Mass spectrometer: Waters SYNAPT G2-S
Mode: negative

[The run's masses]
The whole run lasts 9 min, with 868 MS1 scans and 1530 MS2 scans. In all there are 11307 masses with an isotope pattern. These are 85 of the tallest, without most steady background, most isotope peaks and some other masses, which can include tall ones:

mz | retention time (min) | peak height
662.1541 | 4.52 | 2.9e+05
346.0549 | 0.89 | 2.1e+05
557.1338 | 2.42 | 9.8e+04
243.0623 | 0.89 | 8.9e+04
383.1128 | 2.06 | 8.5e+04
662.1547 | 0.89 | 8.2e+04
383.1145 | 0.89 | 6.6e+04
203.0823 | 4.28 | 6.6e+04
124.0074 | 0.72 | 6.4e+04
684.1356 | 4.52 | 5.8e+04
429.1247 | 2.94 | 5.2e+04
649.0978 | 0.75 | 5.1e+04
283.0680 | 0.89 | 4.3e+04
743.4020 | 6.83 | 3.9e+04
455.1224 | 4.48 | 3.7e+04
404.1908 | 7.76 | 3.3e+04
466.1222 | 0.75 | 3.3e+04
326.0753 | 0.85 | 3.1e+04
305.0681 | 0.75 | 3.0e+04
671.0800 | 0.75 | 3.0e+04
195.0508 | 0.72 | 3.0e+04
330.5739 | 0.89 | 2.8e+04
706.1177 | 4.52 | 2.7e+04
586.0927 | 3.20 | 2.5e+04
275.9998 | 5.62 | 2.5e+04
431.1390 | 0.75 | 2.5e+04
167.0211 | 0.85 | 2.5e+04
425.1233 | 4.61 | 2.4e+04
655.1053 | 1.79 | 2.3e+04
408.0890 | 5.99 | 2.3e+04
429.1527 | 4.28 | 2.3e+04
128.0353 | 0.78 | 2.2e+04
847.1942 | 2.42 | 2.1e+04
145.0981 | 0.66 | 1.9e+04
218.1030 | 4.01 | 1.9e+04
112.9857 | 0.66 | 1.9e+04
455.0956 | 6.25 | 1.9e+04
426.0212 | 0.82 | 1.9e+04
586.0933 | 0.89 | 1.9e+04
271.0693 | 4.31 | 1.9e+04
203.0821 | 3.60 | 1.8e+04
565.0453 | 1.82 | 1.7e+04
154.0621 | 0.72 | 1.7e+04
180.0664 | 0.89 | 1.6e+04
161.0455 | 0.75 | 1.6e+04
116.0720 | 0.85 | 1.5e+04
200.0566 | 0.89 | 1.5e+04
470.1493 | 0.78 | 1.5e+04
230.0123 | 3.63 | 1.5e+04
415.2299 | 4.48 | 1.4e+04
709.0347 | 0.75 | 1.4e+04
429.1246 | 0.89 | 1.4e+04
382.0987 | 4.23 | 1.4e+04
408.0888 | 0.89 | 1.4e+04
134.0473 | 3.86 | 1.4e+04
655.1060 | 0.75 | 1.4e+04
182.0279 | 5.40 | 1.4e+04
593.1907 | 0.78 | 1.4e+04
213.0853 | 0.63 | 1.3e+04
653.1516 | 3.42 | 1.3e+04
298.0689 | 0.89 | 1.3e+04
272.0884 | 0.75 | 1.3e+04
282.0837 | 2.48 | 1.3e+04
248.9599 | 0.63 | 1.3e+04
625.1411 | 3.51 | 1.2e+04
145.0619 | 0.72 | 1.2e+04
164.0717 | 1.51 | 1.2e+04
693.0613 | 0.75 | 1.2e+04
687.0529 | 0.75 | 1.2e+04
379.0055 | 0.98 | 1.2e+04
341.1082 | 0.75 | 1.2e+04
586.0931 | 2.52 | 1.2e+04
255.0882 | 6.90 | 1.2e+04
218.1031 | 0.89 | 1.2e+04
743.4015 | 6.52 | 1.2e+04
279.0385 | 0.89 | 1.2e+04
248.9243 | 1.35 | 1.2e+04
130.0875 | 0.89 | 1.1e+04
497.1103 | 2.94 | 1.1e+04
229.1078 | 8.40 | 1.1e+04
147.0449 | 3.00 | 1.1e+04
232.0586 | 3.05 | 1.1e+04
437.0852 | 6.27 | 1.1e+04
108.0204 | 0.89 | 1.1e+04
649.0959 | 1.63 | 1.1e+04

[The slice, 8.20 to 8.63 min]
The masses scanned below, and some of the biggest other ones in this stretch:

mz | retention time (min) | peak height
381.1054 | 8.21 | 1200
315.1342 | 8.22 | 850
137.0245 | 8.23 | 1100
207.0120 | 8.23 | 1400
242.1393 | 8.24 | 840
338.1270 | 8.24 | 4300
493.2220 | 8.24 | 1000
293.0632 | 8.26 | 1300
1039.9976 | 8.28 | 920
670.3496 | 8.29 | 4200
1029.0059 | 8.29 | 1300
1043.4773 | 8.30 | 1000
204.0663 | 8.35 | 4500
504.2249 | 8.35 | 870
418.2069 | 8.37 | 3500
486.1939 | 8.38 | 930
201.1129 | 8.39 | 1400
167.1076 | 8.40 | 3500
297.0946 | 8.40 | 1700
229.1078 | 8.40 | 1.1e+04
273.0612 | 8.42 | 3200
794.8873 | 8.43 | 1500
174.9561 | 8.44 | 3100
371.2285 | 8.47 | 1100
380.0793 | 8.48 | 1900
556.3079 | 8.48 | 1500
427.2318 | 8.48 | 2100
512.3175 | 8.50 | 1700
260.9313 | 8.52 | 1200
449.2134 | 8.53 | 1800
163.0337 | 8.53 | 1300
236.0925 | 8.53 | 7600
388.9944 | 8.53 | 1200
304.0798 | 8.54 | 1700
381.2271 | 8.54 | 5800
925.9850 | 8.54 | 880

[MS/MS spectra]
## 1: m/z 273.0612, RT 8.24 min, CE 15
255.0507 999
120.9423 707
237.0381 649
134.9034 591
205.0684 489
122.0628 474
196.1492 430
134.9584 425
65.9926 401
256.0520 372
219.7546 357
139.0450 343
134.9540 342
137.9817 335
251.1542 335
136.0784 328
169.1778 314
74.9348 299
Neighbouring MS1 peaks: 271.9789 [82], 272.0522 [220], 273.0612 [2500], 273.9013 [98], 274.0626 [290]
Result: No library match. Formula: undetermined. Neutral losses: H2O to 255.0507.

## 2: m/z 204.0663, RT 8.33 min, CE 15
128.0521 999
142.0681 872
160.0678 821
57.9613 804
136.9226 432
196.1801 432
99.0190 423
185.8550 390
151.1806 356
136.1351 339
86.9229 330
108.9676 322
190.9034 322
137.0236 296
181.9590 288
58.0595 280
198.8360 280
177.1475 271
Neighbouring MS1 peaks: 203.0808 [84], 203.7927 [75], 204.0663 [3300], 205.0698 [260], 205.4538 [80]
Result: Tentative composition C11H10NO3-. Much of the strong signal is not assigned to this ion.

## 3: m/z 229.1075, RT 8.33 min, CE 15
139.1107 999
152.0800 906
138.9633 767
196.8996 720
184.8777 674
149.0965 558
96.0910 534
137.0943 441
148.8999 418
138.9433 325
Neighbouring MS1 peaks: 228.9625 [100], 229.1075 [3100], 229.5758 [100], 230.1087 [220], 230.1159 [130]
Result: Tentative composition C11H17O5-. This scan alone may not settle the call. Much of the strong signal is not assigned to this ion.

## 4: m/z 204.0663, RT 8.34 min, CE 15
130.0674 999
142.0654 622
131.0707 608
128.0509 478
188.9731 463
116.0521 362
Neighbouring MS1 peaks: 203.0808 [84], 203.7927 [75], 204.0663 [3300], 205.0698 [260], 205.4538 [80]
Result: Composition C11H10NO3-; not identified further. (p = 0.99).
Peak formulas, by exact mass: 128.0509 = C9H6N- loss of C2H4O3 | 130.0674 = C9H8N- loss of C2H2O3 | 142.0654 = C10H8N- loss of CH2O3

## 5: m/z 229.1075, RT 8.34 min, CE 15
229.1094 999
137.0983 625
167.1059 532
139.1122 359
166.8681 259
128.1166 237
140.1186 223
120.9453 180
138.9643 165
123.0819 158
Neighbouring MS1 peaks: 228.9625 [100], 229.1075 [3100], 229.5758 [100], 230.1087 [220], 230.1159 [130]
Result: Tentative composition C11H17O5-.

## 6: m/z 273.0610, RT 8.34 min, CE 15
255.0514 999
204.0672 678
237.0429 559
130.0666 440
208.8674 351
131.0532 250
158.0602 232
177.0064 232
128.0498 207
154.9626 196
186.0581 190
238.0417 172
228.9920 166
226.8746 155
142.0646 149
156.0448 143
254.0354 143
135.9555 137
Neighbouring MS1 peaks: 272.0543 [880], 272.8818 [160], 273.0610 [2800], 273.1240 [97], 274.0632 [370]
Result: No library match. Formula: undetermined. Neutral losses: H2O to 255.0514.

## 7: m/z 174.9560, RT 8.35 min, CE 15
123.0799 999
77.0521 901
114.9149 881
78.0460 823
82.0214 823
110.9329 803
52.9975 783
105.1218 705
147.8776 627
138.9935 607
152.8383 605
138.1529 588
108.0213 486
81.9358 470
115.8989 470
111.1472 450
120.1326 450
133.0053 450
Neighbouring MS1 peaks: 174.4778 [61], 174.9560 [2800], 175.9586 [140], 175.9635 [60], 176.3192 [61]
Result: Tentative composition CH5O6P2-. Much of the strong signal is not assigned to this ion.

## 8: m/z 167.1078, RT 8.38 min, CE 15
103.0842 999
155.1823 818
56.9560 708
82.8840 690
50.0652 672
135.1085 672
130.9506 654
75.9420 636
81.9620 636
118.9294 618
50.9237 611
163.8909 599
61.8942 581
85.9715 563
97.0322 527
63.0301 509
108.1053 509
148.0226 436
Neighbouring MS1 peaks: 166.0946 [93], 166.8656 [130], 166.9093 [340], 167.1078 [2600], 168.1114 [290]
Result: Tentative composition C10H15O2-. Much of the strong signal is not assigned to this ion.

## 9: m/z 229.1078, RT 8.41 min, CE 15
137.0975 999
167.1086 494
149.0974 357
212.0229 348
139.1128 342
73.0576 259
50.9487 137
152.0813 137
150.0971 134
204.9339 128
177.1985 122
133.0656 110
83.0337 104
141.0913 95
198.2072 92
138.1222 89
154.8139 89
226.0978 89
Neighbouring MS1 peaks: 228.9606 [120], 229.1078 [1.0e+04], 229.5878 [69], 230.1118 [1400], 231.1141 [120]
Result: Tentative composition C11H17O5-. (p = 0.81).
Peak formulas, by exact mass: 133.0656 = C9H9O- | 137.0975 = C9H13O- loss of C2H4O4 | 139.1128 = C9H15O- loss of C2H2O4 | 141.0913 = C8H13O2- loss of C3H4O3 | 149.0974 = C10H13O- loss of CH4O4 | 167.1086 = C10H15O2- loss of CH2O3

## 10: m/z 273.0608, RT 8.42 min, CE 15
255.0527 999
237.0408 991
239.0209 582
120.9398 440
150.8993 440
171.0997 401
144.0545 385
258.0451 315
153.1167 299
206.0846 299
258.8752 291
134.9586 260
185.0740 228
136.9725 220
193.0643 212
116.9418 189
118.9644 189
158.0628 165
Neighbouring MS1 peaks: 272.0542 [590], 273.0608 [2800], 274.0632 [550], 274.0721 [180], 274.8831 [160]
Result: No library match. Ranked ion formulas (unconfirmed): C11H13O8- 0.86; C12H9N4O4- 0.13. The first would be C11H14O8 as [M-H]-. Assuming C11H13O8-: assigned product ions: 255.0527 C11H11O7-, 239.0209 C10H7O7-, 237.0408 C11H9O6-. Neutral losses: H2O to 255.0527, 2 H2O to 237.0408.

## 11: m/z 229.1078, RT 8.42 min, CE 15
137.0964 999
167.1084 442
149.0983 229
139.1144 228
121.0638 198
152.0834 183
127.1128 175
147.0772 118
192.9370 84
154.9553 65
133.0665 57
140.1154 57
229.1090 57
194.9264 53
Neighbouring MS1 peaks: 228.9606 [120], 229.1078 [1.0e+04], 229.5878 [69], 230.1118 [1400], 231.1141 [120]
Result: Tentative composition C11H17O5-. (p = 0.68).
Peak formulas, by exact mass: 127.1128 = C8H15O- loss of C3H2O4 | 133.0665 = C9H9O- | 137.0964 = C9H13O- loss of C2H4O4 | 149.0983 = C10H13O- loss of CH4O4 | 152.0834 = C9H12O2-• | 167.1084 = C10H15O2- loss of CH2O3 | 229.1090 = precursor

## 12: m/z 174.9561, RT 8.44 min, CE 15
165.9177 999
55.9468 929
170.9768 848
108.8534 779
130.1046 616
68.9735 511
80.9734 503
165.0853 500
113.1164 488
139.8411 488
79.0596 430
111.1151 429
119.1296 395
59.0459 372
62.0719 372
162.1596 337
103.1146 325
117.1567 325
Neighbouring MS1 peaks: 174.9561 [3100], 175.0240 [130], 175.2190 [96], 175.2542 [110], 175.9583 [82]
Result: Tentative composition CH5O6P2-. Much of the strong signal is not assigned to this ion.

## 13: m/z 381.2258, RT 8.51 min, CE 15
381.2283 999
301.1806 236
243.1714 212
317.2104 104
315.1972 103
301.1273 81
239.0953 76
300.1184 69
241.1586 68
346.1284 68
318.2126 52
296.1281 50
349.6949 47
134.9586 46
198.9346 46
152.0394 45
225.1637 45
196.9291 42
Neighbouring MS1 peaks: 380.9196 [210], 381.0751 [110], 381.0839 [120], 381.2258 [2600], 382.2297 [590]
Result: Tentative composition C21H33O6-.

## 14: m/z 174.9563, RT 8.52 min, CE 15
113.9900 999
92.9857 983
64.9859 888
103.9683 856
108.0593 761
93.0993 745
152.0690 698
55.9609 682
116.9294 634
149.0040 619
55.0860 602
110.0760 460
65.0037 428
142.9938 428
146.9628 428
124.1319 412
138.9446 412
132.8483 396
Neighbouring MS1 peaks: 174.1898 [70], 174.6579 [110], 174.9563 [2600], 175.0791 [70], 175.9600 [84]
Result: Tentative composition CH5O6P2-. Much of the strong signal is not assigned to this ion.

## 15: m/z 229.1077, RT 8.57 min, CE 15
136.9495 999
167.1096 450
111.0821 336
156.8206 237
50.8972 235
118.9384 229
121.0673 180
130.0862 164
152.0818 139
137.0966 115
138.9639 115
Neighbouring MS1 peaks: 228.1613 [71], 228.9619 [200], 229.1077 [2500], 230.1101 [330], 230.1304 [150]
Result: Tentative composition C11H17O5-. This scan alone may not settle the call. Much of the strong signal is not assigned to this ion.

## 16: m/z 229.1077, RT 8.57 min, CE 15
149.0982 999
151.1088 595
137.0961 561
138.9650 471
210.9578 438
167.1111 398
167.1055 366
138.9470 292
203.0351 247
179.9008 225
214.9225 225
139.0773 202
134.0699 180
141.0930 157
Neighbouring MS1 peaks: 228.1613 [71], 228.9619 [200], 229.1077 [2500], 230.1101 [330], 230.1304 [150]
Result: Tentative composition C11H17O5-. Much of the strong signal is not assigned to this ion.

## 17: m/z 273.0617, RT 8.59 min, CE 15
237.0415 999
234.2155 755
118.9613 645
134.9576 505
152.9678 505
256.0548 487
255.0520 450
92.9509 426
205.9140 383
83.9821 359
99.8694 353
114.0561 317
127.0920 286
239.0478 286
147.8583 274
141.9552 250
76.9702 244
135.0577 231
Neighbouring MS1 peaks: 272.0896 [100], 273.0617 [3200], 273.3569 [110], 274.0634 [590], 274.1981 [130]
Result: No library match. Formula: undetermined. Neutral losses: H2O to 255.0520, 2 H2O to 237.0415.

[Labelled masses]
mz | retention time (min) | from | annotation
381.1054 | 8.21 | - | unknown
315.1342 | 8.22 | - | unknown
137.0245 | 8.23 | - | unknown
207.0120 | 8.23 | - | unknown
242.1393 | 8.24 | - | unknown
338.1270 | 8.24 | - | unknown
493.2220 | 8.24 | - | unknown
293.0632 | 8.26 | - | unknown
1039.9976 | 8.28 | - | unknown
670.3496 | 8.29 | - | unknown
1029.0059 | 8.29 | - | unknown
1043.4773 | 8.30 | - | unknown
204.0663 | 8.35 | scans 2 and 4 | tentatively C11H10NO3- (the spectrum may be mixed)
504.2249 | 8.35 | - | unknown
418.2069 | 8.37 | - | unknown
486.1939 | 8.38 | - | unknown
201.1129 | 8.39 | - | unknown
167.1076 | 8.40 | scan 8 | tentatively C10H15O2- (the spectrum may be mixed)
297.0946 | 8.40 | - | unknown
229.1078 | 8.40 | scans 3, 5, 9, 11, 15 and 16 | tentatively C11H17O5- (the spectrum may be mixed)
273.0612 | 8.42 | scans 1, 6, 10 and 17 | unknown
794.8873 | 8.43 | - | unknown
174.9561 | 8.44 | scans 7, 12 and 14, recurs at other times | tentatively CH5O6P2- (the spectrum may be mixed) (perhaps background, or a peak's tail)
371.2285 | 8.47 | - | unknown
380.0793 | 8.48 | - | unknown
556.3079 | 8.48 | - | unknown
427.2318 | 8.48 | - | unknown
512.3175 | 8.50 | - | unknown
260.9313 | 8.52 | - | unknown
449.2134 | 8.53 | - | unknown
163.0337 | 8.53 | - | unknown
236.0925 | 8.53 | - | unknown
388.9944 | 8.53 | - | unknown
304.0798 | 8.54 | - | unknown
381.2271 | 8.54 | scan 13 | tentatively C21H33O6-
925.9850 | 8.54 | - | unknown